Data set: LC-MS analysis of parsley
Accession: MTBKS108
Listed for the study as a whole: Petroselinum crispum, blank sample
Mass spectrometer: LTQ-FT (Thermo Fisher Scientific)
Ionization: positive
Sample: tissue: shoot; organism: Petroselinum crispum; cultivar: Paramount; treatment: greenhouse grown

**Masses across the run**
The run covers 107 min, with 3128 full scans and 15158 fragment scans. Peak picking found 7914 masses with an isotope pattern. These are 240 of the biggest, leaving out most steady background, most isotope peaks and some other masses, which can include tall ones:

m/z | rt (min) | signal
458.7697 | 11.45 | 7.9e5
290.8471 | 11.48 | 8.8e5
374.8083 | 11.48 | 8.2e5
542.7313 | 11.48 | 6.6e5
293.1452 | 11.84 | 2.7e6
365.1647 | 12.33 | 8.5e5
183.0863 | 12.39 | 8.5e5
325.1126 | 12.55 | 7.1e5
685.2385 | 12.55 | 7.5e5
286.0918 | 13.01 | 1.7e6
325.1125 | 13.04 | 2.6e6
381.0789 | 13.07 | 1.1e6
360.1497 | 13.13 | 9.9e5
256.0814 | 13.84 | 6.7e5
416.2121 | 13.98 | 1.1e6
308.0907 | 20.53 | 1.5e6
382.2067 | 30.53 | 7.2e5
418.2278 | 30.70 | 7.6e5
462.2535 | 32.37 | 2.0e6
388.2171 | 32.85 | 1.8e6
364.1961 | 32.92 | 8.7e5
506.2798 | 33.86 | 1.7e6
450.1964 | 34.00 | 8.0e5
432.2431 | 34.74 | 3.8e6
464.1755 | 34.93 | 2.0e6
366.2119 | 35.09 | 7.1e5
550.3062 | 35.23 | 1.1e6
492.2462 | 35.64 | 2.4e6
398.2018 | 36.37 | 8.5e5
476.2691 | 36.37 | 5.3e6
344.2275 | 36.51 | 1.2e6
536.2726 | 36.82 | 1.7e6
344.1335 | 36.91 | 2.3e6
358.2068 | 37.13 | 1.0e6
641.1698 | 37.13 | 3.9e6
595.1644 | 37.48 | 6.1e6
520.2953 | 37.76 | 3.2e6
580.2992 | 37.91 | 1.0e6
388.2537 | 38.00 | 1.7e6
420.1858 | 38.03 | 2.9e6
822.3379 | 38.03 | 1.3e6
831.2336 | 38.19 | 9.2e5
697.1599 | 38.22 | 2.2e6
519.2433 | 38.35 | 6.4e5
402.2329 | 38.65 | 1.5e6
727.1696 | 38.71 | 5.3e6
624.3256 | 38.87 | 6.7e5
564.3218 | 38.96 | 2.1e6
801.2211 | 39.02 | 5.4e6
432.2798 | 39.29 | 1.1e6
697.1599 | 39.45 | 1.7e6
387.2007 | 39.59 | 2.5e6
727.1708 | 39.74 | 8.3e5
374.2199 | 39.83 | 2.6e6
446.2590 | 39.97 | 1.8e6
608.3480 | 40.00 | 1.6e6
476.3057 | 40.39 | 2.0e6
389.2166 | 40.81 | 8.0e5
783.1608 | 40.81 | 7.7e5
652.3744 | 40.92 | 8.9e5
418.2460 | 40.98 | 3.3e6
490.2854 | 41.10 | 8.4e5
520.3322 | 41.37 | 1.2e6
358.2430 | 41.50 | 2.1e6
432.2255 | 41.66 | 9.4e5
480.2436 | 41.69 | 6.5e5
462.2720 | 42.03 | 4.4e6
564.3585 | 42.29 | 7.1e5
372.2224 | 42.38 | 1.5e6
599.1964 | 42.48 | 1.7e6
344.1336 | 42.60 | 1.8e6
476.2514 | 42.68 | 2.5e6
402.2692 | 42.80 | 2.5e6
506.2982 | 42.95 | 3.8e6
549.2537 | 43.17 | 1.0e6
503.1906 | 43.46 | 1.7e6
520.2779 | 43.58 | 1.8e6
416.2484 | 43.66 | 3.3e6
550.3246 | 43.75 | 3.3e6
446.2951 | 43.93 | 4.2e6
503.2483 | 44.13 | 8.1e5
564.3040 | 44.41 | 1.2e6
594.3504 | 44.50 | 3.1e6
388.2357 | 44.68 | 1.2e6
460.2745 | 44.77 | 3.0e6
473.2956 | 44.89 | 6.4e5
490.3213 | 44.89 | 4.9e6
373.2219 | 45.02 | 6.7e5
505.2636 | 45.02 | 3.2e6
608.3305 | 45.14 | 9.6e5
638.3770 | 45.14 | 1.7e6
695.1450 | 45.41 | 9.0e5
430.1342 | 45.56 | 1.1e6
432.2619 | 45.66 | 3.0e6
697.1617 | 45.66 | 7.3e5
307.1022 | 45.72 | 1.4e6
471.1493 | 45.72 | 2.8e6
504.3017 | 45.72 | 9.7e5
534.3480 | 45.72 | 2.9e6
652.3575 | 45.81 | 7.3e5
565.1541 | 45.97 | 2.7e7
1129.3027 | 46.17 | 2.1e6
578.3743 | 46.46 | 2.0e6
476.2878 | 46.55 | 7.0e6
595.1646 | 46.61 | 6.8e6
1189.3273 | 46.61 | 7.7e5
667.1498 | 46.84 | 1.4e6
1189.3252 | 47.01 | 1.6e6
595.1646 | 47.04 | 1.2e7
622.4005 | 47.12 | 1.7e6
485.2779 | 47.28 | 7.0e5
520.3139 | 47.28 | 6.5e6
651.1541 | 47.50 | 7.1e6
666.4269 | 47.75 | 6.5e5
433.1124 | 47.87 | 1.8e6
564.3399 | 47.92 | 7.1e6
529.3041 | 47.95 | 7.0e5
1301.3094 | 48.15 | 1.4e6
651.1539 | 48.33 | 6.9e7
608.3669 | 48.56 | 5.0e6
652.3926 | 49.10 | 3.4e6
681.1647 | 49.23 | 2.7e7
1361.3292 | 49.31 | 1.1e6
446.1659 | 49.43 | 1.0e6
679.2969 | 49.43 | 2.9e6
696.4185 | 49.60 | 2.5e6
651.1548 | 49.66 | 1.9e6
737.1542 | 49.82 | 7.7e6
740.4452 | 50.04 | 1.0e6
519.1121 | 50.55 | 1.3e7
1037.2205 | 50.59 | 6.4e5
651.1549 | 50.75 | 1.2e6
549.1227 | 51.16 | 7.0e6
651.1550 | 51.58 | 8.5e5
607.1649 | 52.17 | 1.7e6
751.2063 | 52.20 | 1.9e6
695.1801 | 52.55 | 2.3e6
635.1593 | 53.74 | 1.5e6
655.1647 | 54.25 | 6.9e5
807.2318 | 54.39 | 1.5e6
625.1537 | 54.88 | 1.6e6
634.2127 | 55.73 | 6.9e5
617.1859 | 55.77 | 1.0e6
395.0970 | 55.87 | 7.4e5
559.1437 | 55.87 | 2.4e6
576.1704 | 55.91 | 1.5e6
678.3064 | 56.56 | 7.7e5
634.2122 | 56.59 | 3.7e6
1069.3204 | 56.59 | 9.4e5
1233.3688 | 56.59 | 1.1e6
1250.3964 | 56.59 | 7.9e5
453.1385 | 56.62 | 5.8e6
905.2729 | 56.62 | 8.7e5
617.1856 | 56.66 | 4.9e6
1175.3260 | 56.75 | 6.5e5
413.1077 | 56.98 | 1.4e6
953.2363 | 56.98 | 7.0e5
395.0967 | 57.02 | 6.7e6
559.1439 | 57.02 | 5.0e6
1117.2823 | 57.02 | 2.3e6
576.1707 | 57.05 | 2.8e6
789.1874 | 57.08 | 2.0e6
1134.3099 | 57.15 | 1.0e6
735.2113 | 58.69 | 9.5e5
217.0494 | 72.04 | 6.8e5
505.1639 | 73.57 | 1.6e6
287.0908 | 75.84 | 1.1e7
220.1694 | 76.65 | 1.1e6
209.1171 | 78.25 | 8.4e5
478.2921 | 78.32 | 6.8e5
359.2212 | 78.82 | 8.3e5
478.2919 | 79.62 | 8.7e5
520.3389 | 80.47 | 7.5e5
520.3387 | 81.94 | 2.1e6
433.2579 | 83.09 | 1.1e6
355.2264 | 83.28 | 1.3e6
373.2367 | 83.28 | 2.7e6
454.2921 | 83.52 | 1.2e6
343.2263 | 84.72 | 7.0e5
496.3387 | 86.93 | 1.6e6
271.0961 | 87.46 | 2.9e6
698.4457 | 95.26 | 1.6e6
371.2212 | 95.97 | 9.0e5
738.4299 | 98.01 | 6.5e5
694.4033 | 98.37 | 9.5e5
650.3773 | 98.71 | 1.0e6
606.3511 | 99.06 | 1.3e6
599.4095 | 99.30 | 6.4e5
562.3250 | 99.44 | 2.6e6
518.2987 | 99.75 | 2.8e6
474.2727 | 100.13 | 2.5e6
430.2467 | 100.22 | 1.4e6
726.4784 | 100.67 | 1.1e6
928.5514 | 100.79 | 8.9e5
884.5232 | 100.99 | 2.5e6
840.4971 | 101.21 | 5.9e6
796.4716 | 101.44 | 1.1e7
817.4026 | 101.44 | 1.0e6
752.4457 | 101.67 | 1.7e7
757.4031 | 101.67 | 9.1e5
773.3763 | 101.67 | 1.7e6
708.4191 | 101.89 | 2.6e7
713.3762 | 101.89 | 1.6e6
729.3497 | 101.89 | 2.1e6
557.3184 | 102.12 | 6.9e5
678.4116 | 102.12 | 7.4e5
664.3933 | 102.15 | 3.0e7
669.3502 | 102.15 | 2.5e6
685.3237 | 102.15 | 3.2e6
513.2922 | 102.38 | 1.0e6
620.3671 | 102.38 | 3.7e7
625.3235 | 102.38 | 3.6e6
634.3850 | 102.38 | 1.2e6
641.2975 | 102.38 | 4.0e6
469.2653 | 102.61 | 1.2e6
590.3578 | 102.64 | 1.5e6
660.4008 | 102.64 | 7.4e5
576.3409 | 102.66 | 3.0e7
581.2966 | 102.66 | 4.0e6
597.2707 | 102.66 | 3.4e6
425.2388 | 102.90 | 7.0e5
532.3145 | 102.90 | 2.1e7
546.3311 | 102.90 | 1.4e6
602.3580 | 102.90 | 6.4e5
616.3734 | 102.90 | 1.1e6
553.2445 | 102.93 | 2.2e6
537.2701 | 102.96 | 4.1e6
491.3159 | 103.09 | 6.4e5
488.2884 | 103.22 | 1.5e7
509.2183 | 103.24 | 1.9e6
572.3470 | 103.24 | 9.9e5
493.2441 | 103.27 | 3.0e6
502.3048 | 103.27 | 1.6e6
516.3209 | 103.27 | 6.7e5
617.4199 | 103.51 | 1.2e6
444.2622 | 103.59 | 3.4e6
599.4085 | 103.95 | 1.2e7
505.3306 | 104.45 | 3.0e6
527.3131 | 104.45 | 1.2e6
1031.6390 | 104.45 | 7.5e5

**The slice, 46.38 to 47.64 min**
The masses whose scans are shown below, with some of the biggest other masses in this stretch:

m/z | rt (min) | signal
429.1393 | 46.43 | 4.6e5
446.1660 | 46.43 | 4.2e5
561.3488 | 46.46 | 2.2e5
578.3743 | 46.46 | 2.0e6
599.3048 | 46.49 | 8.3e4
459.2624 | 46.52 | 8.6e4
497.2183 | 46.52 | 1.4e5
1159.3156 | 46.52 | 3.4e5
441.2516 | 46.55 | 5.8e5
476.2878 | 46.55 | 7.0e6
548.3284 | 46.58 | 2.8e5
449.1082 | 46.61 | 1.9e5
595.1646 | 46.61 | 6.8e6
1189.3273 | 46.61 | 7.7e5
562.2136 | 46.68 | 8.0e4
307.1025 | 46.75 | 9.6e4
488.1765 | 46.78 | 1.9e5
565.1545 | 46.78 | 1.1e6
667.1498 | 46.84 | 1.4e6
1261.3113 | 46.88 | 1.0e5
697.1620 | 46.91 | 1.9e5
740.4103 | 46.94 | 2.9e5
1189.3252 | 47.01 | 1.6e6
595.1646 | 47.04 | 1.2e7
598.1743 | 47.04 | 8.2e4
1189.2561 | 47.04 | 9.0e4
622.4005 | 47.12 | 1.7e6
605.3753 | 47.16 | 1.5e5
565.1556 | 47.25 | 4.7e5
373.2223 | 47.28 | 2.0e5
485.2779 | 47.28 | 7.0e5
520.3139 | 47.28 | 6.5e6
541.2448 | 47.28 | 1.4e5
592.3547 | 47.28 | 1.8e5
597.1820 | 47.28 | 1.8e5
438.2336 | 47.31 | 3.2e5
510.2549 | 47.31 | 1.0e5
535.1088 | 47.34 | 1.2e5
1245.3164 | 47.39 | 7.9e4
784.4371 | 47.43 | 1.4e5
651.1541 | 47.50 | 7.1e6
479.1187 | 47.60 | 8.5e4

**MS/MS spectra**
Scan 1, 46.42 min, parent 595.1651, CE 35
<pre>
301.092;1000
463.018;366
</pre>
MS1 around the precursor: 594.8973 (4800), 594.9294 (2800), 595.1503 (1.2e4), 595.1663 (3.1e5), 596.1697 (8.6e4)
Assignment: The ion is C27H31O15+. A better scan would help confirm this.
Possible structures for C27H31O15 [M]+ (probability): 13% Cyanidin-3-O-rutinoside, CC1OC(OCC2OC(Oc3cc4c(O)cc(O)cc4[o+]c3-c3ccc(O)c(O)c3)C(O)C(O)C2O)C(O)C(O)C1O | 87% other
Peak assignments: 301.092 C13H17O8+

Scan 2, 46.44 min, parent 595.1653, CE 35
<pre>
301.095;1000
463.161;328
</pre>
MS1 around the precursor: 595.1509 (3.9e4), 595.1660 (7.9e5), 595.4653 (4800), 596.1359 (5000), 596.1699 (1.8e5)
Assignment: Ion formula probably C27H31O15+. A better scan would help confirm this. Some main peaks are unassigned, so the spectrum may be mixed.

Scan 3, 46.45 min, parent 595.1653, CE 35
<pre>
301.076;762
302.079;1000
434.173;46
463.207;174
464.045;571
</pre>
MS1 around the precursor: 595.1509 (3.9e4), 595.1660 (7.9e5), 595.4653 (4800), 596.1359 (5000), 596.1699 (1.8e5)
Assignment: Ion formula probably C27H31O15+. A better scan would help confirm this.
Possible structures (probability): 21% Cyanidin-3-O-rutinoside, CC1OC(OCC2OC(Oc3cc4c(O)cc(O)cc4[o+]c3-c3ccc(O)c(O)c3)C(O)C(O)C2O)C(O)C(O)C1O as [M]+ | 3% kaempferol-3-O-rutinoside, CC1OC(OCC2OC(Oc3c(-c4ccc(O)cc4)oc4cc(O)cc(O)c4c3=O)C(O)C(O)C2O)C(O)C(O)C1O as [M+H]+ | 76% other
Peak assignments: 301.076 C9H17O11+ | 302.079 C16H14O6+•

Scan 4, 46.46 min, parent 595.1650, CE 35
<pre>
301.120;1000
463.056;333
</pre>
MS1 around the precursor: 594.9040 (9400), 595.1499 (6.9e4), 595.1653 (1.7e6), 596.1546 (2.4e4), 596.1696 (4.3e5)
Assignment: Ion formula probably C27H31O15+. A better scan would help confirm this.

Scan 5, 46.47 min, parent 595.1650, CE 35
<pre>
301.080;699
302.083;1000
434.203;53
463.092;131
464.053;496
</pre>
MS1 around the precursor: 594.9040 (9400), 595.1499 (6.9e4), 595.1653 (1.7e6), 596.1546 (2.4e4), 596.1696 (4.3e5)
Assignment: Ion formula probably C27H31O15+. A better scan would help confirm this.

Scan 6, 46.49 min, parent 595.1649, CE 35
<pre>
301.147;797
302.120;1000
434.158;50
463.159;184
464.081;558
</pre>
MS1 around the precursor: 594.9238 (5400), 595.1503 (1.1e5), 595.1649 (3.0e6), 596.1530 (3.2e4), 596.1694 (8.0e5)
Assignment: Ion formula probably C27H31O15+. A better scan would help confirm this.
Peak assignments: 463.159 C23H27O10+ | 464.081 C17H20O15+•

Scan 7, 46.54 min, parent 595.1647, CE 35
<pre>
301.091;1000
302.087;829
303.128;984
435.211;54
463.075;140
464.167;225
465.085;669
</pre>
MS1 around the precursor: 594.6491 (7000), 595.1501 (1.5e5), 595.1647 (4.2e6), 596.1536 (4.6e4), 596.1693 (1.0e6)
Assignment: Ion formula probably C27H31O15+.

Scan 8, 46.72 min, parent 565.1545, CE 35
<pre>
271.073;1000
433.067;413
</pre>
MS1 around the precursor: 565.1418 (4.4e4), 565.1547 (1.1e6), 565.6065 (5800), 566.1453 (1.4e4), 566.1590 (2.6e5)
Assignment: Ion formula probably C26H29O14+. A better scan would help confirm this.

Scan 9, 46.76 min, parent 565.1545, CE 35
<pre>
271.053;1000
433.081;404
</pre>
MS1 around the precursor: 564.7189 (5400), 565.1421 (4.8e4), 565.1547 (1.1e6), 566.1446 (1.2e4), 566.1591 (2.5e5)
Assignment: Ion formula probably C26H29O14+. A better scan would help confirm this.

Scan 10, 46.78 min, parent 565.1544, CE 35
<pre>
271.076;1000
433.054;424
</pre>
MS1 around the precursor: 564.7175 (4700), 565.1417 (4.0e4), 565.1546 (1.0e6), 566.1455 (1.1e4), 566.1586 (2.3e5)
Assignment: Ion formula probably C26H29O14+.
Peak assignments: 271.076 C19H11O2+ | 433.054 C23H13O9+

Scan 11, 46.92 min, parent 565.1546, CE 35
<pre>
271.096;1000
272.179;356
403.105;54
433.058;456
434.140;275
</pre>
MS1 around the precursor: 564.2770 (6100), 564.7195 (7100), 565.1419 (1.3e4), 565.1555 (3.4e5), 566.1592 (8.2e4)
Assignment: Ion formula probably C26H29O14+. A better scan would help confirm this.

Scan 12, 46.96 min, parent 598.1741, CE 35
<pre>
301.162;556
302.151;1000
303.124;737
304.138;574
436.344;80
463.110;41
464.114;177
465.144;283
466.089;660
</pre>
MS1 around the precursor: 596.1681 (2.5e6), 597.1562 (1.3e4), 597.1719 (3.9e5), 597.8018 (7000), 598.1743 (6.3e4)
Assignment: Ranked ion formulas (unconfirmed): C30H32NO10S+, score 0.47. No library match.

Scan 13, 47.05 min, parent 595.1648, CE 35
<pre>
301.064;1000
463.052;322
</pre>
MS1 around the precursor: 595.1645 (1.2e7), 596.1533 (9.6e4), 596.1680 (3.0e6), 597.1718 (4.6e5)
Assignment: The ion is C27H31O15+. A better scan would help confirm this.
Peak assignments: 463.052 C20H15O13+

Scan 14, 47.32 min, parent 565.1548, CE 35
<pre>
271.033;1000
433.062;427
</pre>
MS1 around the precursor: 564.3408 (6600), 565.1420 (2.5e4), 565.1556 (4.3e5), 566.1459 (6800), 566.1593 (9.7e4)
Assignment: Ion formula probably C26H29O14+. A better scan would help confirm this. Some main peaks are unassigned, so the spectrum may be mixed.

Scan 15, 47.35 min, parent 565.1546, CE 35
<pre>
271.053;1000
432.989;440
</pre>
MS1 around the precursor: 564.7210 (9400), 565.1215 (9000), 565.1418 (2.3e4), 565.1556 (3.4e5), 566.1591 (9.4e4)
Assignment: Ion formula probably C26H29O14+. A better scan would help confirm this.
Possible structures (probability): 21% Apiin, O=c1cc(-c2ccc(O)cc2)oc2cc(OC3OC(CO)C(O)C(O)C3OC3OCC(O)(CO)C3O)cc(O)c12 as [M+H]+ | 5% Pelargonidin 3-lathyroside, OCC1OC(Oc2cc3c(O)cc(O)cc3[o+]c2-c2ccc(O)cc2)C(OC2OCC(O)C(O)C2O)C(O)C1O as [M]+ | 74% other

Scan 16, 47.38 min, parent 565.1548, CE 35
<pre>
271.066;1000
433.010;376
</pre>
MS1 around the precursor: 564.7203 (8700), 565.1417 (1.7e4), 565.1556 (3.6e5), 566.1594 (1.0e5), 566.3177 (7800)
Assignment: Ion formula probably C26H29O14+.
Possible structures (probability): 26% Apiin, O=c1cc(-c2ccc(O)cc2)oc2cc(OC3OC(CO)C(O)C(O)C3OC3OCC(O)(CO)C3O)cc(O)c12 as [M+H]+ | 6% Pelargonidin 3-lathyroside, OCC1OC(Oc2cc3c(O)cc(O)cc3[o+]c2-c2ccc(O)cc2)C(OC2OCC(O)C(O)C2O)C(O)C1O as [M]+ | 68% other
Peak assignments: 271.066 C8H15O10+

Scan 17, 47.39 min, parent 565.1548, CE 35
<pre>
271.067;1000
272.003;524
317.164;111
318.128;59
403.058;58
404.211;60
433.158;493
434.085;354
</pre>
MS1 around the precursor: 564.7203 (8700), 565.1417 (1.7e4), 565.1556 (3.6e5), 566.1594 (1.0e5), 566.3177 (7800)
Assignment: Ion formula probably C26H29O14+. A better scan would help confirm this.
Peak assignments: 271.067 C8H15O10+ | 434.085 C20H18O11+•

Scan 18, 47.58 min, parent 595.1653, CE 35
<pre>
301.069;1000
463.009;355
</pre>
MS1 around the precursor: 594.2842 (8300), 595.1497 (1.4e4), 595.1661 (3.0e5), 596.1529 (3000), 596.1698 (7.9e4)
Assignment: The ion is C27H31O15+. A better scan would help confirm this.

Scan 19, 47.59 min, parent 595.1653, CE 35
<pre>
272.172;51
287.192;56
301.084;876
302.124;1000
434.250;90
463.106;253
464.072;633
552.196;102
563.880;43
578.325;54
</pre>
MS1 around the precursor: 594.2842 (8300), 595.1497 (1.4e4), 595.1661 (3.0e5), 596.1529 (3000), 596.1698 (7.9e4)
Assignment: Ion formula probably C27H31O15+. A better scan would help confirm this.

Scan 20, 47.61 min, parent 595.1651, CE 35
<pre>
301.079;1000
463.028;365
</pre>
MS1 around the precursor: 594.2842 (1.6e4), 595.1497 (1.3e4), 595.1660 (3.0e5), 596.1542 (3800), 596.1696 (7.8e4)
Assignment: The ion is C27H31O15+. A better scan would help confirm this.

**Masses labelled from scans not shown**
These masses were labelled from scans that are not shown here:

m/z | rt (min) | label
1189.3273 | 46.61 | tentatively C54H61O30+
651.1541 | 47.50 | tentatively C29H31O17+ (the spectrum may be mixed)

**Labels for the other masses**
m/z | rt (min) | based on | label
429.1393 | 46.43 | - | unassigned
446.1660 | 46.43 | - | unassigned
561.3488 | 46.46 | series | likely an ethoxylated polymer, in a series with steps of C2H4O
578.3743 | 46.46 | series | likely an ethoxylated polymer, in a series with steps of C2H4O
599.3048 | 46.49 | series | likely an ethoxylated polymer, in a series with steps of C2H4O
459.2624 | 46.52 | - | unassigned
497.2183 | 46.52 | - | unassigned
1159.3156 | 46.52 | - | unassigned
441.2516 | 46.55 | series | likely an ethoxylated polymer, in a series with steps of C2H4O
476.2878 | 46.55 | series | likely an ethoxylated polymer, in a series with steps of C2H4O
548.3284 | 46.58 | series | likely an ethoxylated polymer, in a series with steps of C2H4O
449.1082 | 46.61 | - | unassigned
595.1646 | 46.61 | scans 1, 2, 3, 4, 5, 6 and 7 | probably C27H31O15+
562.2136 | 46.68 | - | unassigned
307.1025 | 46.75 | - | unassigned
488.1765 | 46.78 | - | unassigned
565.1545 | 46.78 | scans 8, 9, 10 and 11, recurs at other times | tentatively C26H29O14+ (perhaps background, or a peak's tail)
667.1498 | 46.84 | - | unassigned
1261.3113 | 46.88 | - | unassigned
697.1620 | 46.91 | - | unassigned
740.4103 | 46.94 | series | likely an ethoxylated polymer, in a series with steps of C2H4O
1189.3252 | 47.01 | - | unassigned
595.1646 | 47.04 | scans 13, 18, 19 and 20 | probably C27H31O15+
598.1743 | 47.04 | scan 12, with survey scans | probably an isotope peak of 595.1646
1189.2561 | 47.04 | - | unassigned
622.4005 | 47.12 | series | likely an ethoxylated polymer, in a series with steps of C2H4O
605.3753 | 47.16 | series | likely an ethoxylated polymer, in a series with steps of C2H4O
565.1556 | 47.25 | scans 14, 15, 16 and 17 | tentatively C26H29O14+ (the spectrum may be mixed)
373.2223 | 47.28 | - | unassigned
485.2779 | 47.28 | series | likely an ethoxylated polymer, in a series with steps of C2H4O
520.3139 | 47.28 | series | likely an ethoxylated polymer, in a series with steps of C2H4O
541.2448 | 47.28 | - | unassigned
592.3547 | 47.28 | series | likely an ethoxylated polymer, in a series with steps of C2H4O
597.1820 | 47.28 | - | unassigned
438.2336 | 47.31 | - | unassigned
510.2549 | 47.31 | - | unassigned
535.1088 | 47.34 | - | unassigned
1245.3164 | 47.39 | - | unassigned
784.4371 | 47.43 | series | likely an ethoxylated polymer, in a series with steps of C2H4O
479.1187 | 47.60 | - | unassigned